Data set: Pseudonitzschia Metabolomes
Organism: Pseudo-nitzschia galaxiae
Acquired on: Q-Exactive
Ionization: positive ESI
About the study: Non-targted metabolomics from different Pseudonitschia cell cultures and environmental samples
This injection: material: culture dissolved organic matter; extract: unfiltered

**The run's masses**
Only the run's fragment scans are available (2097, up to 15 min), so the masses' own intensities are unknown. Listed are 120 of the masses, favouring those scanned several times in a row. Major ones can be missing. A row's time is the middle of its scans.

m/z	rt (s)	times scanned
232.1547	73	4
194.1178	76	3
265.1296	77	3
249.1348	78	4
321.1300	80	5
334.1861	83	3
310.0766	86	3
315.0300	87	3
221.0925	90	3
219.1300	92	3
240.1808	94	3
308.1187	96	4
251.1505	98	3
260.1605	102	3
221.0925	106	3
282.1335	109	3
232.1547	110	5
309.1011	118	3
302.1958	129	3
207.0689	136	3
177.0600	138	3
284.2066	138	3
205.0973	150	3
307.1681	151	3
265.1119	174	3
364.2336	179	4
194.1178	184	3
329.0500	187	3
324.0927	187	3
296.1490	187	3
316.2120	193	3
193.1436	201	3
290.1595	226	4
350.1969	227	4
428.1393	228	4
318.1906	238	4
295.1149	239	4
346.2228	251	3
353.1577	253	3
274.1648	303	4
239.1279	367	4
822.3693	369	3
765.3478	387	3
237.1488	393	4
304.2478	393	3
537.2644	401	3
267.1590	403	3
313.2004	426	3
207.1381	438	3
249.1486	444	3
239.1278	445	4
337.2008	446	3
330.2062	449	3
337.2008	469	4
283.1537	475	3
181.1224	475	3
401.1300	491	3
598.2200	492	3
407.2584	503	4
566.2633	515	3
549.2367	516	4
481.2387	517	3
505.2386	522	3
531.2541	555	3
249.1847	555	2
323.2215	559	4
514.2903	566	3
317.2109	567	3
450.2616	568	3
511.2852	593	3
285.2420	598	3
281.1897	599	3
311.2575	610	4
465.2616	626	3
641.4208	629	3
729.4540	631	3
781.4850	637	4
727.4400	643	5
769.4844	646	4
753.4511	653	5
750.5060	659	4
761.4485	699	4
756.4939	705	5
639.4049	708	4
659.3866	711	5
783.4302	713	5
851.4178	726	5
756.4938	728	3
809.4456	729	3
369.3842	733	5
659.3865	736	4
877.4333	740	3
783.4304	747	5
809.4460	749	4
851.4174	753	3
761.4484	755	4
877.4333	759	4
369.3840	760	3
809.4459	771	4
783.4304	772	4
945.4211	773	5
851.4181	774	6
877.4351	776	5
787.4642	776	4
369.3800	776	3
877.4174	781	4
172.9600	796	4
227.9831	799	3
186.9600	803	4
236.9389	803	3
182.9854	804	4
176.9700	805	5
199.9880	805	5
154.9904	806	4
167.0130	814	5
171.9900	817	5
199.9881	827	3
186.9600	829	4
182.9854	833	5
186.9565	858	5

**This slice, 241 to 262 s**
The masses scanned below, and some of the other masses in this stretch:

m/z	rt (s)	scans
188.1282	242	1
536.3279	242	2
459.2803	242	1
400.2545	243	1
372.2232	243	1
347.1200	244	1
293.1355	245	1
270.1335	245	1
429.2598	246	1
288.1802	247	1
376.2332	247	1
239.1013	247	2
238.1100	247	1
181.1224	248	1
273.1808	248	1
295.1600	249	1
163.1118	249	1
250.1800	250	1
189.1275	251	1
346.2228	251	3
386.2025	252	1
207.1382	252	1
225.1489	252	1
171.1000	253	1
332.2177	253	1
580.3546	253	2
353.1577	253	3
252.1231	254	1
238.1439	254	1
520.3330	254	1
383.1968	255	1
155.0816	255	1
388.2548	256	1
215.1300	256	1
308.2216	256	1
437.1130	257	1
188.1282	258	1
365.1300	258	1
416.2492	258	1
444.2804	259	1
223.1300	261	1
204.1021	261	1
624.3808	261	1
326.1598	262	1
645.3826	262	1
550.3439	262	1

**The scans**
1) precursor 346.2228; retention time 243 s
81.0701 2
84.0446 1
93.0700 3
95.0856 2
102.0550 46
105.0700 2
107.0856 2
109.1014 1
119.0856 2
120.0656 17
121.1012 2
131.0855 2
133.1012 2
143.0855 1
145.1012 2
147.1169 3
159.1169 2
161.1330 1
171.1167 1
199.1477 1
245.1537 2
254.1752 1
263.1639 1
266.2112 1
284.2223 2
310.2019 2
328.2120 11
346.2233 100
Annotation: Likely formula C17H31NO6 ([M+H]+, ion C17H32NO6+). Confidence 0.75.
Peak formulas, by exact mass:
- 346.2233 = precursor
- 328.2120 = C17H30NO5+
- 147.1169 = C11H15+
- 133.1012 = C10H13+
- 120.0656 = C4H10NO3+
- 119.0856 = C9H11+
- 107.0856 = C8H11+
- 105.0700 = C8H9+
- 102.0550 = C4H8NO2+
- 95.0856 = C7H11+
- 93.0700 = C7H9+
- 81.0701 = C6H9+

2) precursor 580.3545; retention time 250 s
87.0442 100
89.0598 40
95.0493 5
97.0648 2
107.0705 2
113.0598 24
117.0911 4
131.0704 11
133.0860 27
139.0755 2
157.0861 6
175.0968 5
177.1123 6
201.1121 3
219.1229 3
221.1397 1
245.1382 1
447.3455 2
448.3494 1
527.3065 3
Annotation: Ion formula probably C24H54NO14+. Confidence 0.66. Class: Organooxygen compounds.
Peak formulas, by exact mass:
- 177.1123 = C8H17O4+
- 175.0968 = C8H15O4+
- 157.0861 = C8H13O3+
- 133.0860 = C6H13O3+
- 131.0704 = C6H11O3+
- 113.0598 = C6H9O2+
- 95.0493 = C6H7O+
- 89.0598 = C4H9O2+
- 87.0442 = C4H7O2+
Ranked candidates for C24H50O14 [M+NH4]+:
- OCCOCCOCCOCCOCCOCCOCCOCCOCCOCCOCCOCCOO 0.20
- OCCOCCOCCOCCOCCOCCOOCCOCCOCCOCCOCCOCCO 0.04
- none of these 0.76

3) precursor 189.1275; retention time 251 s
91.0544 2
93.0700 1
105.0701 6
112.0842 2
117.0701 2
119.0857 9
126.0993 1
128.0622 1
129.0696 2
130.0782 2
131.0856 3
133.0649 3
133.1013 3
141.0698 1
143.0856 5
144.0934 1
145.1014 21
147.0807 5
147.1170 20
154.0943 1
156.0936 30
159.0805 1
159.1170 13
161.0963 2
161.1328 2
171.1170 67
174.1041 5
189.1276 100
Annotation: Composition C13H17O+; not identified further. Confidence 1.00.
Peak formulas, by exact mass:
- 189.1276 = precursor
- 171.1170 = C13H15+
- 159.1170 = C12H15+
- 156.0936 = C12H12+•
- 147.1170 = C11H15+
- 147.0807 = C10H11O+
- 145.1014 = C11H13+
- 143.0856 = C11H11+
- 133.1013 = C10H13+
- 133.0649 = C9H9O+
- 131.0856 = C10H11+
- 119.0857 = C9H11+
- 105.0701 = C8H9+

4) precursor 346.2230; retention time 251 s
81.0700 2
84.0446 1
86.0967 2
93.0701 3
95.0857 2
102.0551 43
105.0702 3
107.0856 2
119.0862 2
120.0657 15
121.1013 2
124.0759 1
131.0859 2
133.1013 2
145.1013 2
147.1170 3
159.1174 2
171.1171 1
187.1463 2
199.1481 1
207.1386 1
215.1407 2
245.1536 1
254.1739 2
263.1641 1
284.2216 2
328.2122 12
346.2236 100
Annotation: Likely formula C17H31NO6 ([M+H]+, ion C17H32NO6+). Confidence 0.75.
Peak formulas, by exact mass:
- 346.2236 = precursor
- 328.2122 = C17H30NO5+
- 159.1174 = C12H15+
- 147.1170 = C11H15+
- 145.1013 = C11H13+
- 133.1013 = C10H13+
- 121.1013 = C9H13+
- 120.0657 = C4H10NO3+
- 119.0862 = C9H11+
- 107.0856 = C8H11+
- 105.0702 = C8H9+
- 102.0551 = C4H8NO2+
- 95.0857 = C7H11+
- 93.0701 = C7H9+
- 86.0967 = C5H12N+
- 81.0700 = C6H9+

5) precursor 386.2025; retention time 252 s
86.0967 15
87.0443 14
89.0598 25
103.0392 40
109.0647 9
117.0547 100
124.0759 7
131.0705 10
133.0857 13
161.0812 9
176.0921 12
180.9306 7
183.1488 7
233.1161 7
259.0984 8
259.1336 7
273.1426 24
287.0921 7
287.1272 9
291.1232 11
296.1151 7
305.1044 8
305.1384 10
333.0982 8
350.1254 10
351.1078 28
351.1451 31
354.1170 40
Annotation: Likely formula C15H28O10 ([M+NH4]+, ion C15H32NO10+). Confidence 0.90. Class: Carboxylic acids and derivatives.
Peak formulas, by exact mass:
- 176.0921 = C7H14NO4+
- 161.0812 = C7H13O4+
- 133.0857 = C6H13O3+
- 131.0705 = C6H11O3+
- 117.0547 = C5H9O3+
- 109.0647 = C7H9O+
- 103.0392 = C4H7O3+
- 89.0598 = C4H9O2+
- 87.0443 = C4H7O2+
Ranked candidates for C15H28O10 [M+NH4]+:
- COC(=O)COCCOCCOCCOCCOCCOCC(=O)O 0.25
- none of these 0.75

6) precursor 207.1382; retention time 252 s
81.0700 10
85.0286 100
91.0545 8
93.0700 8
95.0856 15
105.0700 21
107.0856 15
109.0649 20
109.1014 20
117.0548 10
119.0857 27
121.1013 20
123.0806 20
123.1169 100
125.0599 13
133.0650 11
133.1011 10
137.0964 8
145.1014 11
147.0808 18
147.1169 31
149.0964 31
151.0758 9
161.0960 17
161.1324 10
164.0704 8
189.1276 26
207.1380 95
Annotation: Composition C13H19O2+; not identified further. Confidence 1.00.
Peak formulas, by exact mass:
- 207.1380 = precursor
- 189.1276 = C13H17O+
- 161.1324 = C12H17+
- 161.0960 = C11H13O+
- 151.0758 = C9H11O2+
- 149.0964 = C10H13O+
- 147.1169 = C11H15+
- 147.0808 = C10H11O+
- 145.1014 = C11H13+
- 137.0964 = C9H13O+
- 133.1011 = C10H13+
- 133.0650 = C9H9O+
- 125.0599 = C7H9O2+
- 123.1169 = C9H15+
- 123.0806 = C8H11O+
- 121.1013 = C9H13+
- 119.0857 = C9H11+
- 109.1014 = C8H13+
- 109.0649 = C7H9O+
- 107.0856 = C8H11+
- 105.0700 = C8H9+
- 95.0856 = C7H11+
- 93.0700 = C7H9+
- 91.0545 = C7H7+
- 85.0286 = C4H5O2+
- 81.0700 = C6H9+

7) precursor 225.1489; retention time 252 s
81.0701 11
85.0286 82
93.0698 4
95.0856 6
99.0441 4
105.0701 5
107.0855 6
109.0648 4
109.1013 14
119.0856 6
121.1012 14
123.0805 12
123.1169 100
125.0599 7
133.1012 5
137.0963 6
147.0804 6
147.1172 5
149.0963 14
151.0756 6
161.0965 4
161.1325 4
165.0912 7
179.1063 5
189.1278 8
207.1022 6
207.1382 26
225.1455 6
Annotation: Composition C13H21O3+; not identified further. Confidence 1.00.
Peak formulas, by exact mass:
- 207.1382 = C13H19O2+
- 189.1278 = C13H17O+
- 179.1063 = C11H15O2+
- 165.0912 = C10H13O2+
- 161.0965 = C11H13O+
- 151.0756 = C9H11O2+
- 149.0963 = C10H13O+
- 147.1172 = C11H15+
- 147.0804 = C10H11O+
- 137.0963 = C9H13O+
- 133.1012 = C10H13+
- 125.0599 = C7H9O2+
- 123.1169 = C9H15+
- 123.0805 = C8H11O+
- 121.1012 = C9H13+
- 119.0856 = C9H11+
- 109.1013 = C8H13+
- 109.0648 = C7H9O+
- 107.0855 = C8H11+
- 105.0701 = C8H9+
- 95.0856 = C7H11+
- 85.0286 = C4H5O2+
- 81.0701 = C6H9+

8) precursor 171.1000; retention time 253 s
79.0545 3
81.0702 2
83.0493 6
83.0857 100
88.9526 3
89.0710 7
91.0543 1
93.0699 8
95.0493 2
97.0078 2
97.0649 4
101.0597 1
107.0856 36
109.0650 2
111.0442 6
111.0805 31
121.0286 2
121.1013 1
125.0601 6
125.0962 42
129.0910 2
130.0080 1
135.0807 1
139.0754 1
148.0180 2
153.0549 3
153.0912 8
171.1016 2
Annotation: Likely formula C9H14O3 ([M+H]+, ion C9H15O3+). Confidence 0.78.
Peak formulas, by exact mass:
- 171.1016 = precursor
- 153.0912 = C9H13O2+
- 125.0962 = C8H13O+
- 125.0601 = C7H9O2+
- 111.0805 = C7H11O+
- 111.0442 = C6H7O2+
- 107.0856 = C8H11+
- 93.0699 = C7H9+
- 83.0857 = C6H11+
- 83.0493 = C5H7O+

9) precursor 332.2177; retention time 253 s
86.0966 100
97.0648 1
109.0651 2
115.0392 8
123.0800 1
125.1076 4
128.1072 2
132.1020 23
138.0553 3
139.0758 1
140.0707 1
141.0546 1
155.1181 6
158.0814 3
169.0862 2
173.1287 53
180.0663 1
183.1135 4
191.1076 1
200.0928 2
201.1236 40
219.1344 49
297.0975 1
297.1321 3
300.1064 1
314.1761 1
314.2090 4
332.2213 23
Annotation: Likely formula C15H29N3O5 ([M+H]+, ion C15H30N3O5+). Confidence 0.98.
Peak formulas, by exact mass:
- 332.2213 = precursor
- 219.1344 = C9H19N2O4+
- 201.1236 = C9H17N2O3+
- 183.1135 = C9H15N2O2+
- 173.1287 = C8H17N2O2+
- 155.1181 = C8H15N2O+
- 132.1020 = C6H14NO2+
- 125.1076 = C7H13N2+
- 115.0392 = C5H7O3+
- 86.0966 = C5H12N+
Ranked candidates for C15H29N3O5 [M+H]+:
- Ile-Ser-Ile, CCC(C)C(N)C(=O)NC(CO)C(=O)NC(C(=O)O)C(C)CC 0.11
- Leu-Ser-Leu, CC(C)CC(N)C(=O)NC(CO)C(=O)NC(CC(C)C)C(=O)O 0.06
- Ile-Ser-Leu, CCC(C)C(N)C(=O)NC(CO)C(=O)NC(CC(C)C)C(=O)O 0.04
- Leu-Ser-Ile, CCC(C)C(NC(=O)C(CO)NC(=O)C(N)CC(C)C)C(=O)O 0.04
- none of these 0.75

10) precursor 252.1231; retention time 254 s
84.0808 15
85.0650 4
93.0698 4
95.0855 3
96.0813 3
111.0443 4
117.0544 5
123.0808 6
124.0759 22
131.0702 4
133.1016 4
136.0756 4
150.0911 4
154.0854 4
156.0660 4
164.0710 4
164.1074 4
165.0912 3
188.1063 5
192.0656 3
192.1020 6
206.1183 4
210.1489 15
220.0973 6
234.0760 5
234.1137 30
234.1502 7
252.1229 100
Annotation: Likely formula C13H17NO4 ([M+H]+, ion C13H18NO4+). Confidence 0.84.
Peak formulas, by exact mass:
- 252.1229 = precursor
- 234.1137 = C13H16NO3+
- 220.0973 = C12H14NO3+
- 206.1183 = C12H16NO2+
- 192.1020 = C11H14NO2+
- 192.0656 = C10H10NO3+
- 188.1063 = C12H14NO+
- 165.0912 = C10H13O2+
- 164.1074 = C10H14NO+
- 164.0710 = C9H10NO2+
- 156.0660 = C7H10NO3+
- 150.0911 = C9H12NO+
- 136.0756 = C8H10NO+
- 133.1016 = C10H13+
- 131.0702 = C6H11O3+
- 124.0759 = C7H10NO+
- 123.0808 = C8H11O+
- 117.0544 = C5H9O3+
- 111.0443 = C6H7O2+
- 96.0813 = C6H10N+
- 95.0855 = C7H11+
- 93.0698 = C7H9+
- 85.0650 = C5H9O+
- 84.0808 = C5H10N+

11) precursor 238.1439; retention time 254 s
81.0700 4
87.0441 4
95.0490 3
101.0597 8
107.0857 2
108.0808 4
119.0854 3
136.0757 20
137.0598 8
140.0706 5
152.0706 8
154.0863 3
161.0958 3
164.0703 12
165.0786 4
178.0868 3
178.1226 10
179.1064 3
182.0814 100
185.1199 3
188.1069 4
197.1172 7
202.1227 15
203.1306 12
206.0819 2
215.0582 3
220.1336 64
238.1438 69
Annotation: Likely formula C13H19NO3 ([M+H]+, ion C13H20NO3+). Confidence 0.85.
Peak formulas, by exact mass:
- 238.1438 = precursor
- 220.1336 = C13H18NO2+
- 203.1306 = C13H17NO+•
- 202.1227 = C13H16NO+
- 197.1172 = C11H17O3+
- 182.0814 = C9H12NO3+
- 178.1226 = C11H16NO+
- 164.0703 = C9H10NO2+
- 152.0706 = C8H10NO2+
- 140.0706 = C7H10NO2+
- 137.0598 = C8H9O2+
- 136.0757 = C8H10NO+
- 101.0597 = C5H9O2+

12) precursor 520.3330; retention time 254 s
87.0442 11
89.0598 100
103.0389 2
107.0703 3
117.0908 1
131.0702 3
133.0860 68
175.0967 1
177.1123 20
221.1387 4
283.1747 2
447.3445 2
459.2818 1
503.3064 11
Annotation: [M+NH4]+ of undecaethylene glycol (C22H46O12); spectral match. OCCOCCOCCOCCOCCOCCOCCOCCOCCOCCOCCO. (Organic oxygen compounds > Organooxygen compounds).
Peak formulas, by exact mass:
- 503.3064 = C22H47O12+
- 221.1387 = C10H21O5+
- 177.1123 = C8H17O4+
- 175.0967 = C8H15O4+
- 133.0860 = C6H13O3+
- 131.0702 = C6H11O3+
- 89.0598 = C4H9O2+
- 87.0442 = C4H7O2+

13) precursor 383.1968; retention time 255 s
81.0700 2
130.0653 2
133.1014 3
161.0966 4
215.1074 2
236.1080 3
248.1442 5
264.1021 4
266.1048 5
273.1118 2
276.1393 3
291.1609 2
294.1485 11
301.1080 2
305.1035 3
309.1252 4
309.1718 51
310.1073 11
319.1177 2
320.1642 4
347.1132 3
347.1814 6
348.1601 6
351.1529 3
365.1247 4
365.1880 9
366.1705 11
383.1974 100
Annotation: Likely formula C22H26N2O4 ([M+H]+, ion C22H27N2O4+). Confidence 0.80.
Peak formulas, by exact mass:
- 383.1974 = precursor
- 366.1705 = C22H24NO4+
- 348.1601 = C22H22NO3+
- 320.1642 = C21H22NO2+
- 310.1073 = C18H16NO4+
- 309.1718 = C20H23NO2+•
- 294.1485 = C19H20NO2+
- 276.1393 = C19H18NO+
- 273.1118 = C16H17O4+
- 264.1021 = C17H14NO2+
- 248.1442 = C18H18N+
- 236.1080 = C16H14NO+
- 215.1074 = C14H15O2+
- 161.0966 = C11H13O+
- 133.1014 = C10H13+
- 130.0653 = C9H8N+

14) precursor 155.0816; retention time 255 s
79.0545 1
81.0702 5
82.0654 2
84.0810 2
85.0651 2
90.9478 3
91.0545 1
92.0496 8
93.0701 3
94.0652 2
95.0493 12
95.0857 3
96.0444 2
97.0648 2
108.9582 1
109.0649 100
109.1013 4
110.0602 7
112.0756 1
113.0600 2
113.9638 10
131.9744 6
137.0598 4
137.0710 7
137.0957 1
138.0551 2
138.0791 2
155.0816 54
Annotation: Likely formula C7H10N2O2 ([M+H]+, ion C7H11N2O2+).

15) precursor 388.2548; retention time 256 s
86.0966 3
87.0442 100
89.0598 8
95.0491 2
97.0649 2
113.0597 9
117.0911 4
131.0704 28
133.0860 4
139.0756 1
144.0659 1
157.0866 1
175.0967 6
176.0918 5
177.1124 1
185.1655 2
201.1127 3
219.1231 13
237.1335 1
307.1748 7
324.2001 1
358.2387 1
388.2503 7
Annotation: Tentatively Octaethylene glycol, OCCOCCOCCOCCOCCOCCOCCOCCO (C16H34O9, [M+NH4]+). Confidence 0.59. Class: Organooxygen compounds.
Peak formulas, by exact mass:
- 388.2503 = precursor
- 307.1748 = C14H27O7+
- 176.0918 = C7H14NO4+
- 175.0967 = C8H15O4+
- 131.0704 = C6H11O3+
- 117.0911 = C6H13O2+
- 113.0597 = C6H9O2+
- 89.0598 = C4H9O2+
- 87.0442 = C4H7O2+
Ranked candidates for C16H34O9 [M+NH4]+:
- Octaethylene glycol, OCCOCCOCCOCCOCCOCCOCCOCCO 0.59
- none of these 0.41

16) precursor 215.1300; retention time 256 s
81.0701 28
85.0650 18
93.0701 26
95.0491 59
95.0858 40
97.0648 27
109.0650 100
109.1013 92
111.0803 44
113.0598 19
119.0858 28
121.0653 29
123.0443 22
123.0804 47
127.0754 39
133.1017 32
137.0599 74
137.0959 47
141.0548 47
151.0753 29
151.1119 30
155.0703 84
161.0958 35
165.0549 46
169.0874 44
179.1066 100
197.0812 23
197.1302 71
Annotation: Precursor loses C2H6O to 169.0874. Small ions: 161.0958 C11H13O+, 151.1119 C10H15O+, 109.1013 C8H13+, 95.0858 C7H11+, 93.0701 C7H9+, 85.0650 C5H9O+, 81.0701 C6H9+. Formula: undetermined. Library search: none.

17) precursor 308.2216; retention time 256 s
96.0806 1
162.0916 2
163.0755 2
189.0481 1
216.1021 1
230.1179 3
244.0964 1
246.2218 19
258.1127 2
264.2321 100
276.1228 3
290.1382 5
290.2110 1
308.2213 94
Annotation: Ion formula probably C18H30NO3+. Confidence 0.59.
Peak formulas, by exact mass:
- 308.2213 = precursor
- 264.2321 = C17H30NO+
- 246.2218 = C17H28N+

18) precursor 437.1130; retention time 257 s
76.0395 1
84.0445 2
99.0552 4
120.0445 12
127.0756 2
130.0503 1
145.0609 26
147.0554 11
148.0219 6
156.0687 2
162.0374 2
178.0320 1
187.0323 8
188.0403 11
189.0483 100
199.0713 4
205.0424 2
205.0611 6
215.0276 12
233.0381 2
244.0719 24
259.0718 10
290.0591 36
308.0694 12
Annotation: Precursor loses C5H7NO3 to 308.0694. Candidate ion formulas, none certain: C18H21N4O7S+ 0.74. The first would be C18H20N4O7S as [M+H]+. Under C18H21N4O7S+: fragment formulas: 308.0694 C13H14N3O4S+, 290.0591 C13H12N3O3S+, 244.0719 C12H10N3O3+, 215.0276 C11H7N2OS+, 205.0611 C10H9N2O3+, 199.0713 C8H11N2O4+, 189.0483 C10H9N2S+, 187.0323 C10H7N2S+, 148.0219 C8H6NS+, 147.0554 C8H7N2O+, 145.0609 C5H9N2O3+, 120.0445 C7H6NO+, 99.0552 C4H7N2O+. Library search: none.

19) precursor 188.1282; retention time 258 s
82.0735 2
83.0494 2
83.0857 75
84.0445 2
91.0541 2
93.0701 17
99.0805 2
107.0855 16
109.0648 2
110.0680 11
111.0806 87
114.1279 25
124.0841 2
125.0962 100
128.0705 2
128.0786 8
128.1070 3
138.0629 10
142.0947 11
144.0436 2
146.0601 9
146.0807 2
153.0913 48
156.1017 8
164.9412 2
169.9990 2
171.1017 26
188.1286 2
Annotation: Composition C9H18NO3+; not identified further. Confidence 1.00. Class: Lactones.
Peak formulas, by exact mass:
- 188.1286 = precursor
- 171.1017 = C9H15O3+
- 156.1017 = C8H14NO2+
- 153.0913 = C9H13O2+
- 125.0962 = C8H13O+
- 111.0806 = C7H11O+
- 107.0855 = C8H11+
- 93.0701 = C7H9+
- 83.0857 = C6H11+

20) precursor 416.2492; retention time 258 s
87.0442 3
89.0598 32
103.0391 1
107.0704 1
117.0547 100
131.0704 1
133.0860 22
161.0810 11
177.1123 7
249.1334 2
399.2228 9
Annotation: Tentatively COC(=O)COCCOCCOCCOCCOCCOCCOCCO or a related isomer (C17H34O10, [M+NH4]+). Confidence 0.52.
Peak formulas, by exact mass:
- 399.2228 = C17H35O10+
- 177.1123 = C8H17O4+
- 161.0810 = C7H13O4+
- 133.0860 = C6H13O3+
- 117.0547 = C5H9O3+
- 89.0598 = C4H9O2+
Ranked candidates for C17H34O10 [M+NH4]+:
- COC(=O)COCCOCCOCCOCCOCCOCCOCCO 0.38
- none of these 0.62

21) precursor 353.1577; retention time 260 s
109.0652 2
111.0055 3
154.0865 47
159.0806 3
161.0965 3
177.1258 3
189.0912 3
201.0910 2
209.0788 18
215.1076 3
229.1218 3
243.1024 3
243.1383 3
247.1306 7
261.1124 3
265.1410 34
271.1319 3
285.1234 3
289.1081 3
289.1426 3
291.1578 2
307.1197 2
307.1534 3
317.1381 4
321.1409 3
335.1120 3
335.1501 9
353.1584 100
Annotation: Ion formula probably C16H26NaO7+. Another ion of the same compound would help confirm this. Confidence 0.54.
Peak formulas, by exact mass:
- 353.1584 = precursor
- 265.1410 = C13H22NaO4+
- 261.1124 = C15H17O4+
- 247.1306 = C13H20NaO3+
- 243.1024 = C15H15O3+
- 229.1218 = C15H17O2+
- 215.1076 = C14H15O2+
- 209.0788 = C9H14NaO4+
- 189.0912 = C12H13O2+
- 177.1258 = C10H18NaO+
- 161.0965 = C11H13O+
- 159.0806 = C11H11O+
- 111.0055 = C3H4NaO3+
- 109.0652 = C7H9O+

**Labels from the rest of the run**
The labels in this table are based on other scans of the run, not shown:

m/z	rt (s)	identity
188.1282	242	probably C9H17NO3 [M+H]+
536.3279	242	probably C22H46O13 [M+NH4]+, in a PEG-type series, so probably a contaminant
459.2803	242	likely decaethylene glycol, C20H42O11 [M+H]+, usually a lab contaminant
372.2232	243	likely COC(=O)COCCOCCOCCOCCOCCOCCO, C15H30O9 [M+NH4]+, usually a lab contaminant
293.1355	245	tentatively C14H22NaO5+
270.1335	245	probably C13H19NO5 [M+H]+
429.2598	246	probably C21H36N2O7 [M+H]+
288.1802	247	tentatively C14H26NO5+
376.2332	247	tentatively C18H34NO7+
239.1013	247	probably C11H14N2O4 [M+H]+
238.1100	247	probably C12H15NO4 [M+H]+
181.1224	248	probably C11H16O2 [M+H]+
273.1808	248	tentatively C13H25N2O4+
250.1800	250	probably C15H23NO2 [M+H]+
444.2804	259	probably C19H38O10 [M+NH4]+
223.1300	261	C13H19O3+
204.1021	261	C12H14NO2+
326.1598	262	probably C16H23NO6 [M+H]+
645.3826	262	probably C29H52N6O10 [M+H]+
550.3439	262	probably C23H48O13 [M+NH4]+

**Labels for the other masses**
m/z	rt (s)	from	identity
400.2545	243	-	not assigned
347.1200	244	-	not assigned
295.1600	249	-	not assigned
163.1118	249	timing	probably [M+H-H2O]+ of the molecule that gives 181.1224 (C11H16O2)
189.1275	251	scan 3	C13H17O+
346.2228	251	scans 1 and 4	probably C17H31NO6 [M+H]+
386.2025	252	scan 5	probably C15H28O10 [M+NH4]+
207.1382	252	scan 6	C13H19O2+
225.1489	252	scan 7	C13H21O3+
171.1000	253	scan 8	probably C9H14O3 [M+H]+
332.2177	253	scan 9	probably C15H29N3O5 [M+H]+
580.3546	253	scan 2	tentatively C24H54NO14+, in a PEG-type series, so probably a contaminant
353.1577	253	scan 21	tentatively C16H26NaO7+
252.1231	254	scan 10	probably C13H17NO4 [M+H]+
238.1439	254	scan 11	probably C13H19NO3 [M+H]+
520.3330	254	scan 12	putatively undecaethylene glycol, C22H46O12 [M+NH4]+, usually a lab contaminant
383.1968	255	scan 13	probably C22H26N2O4 [M+H]+
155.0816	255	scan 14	probably C7H10N2O2 [M+H]+
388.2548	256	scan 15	tentatively Octaethylene glycol, C16H34O9 [M+NH4]+, usually a lab contaminant
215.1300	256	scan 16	not assigned
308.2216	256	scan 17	tentatively C18H30NO3+
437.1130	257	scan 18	not assigned
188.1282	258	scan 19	C9H18NO3+
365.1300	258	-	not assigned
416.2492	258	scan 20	tentatively COC(=O)COCCOCCOCCOCCOCCOCCOCCO or an isomer, C17H34O10 [M+NH4]+, usually a lab contaminant
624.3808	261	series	likely a PEG-type polymer or detergent, in a series 44.026 Da apart in neutral mass

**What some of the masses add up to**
- At 248 s, 2 masses probably come from one molecule, C11H16O2: 181.1224 [M+H]+ and 163.1118 [M+H-H2O]+.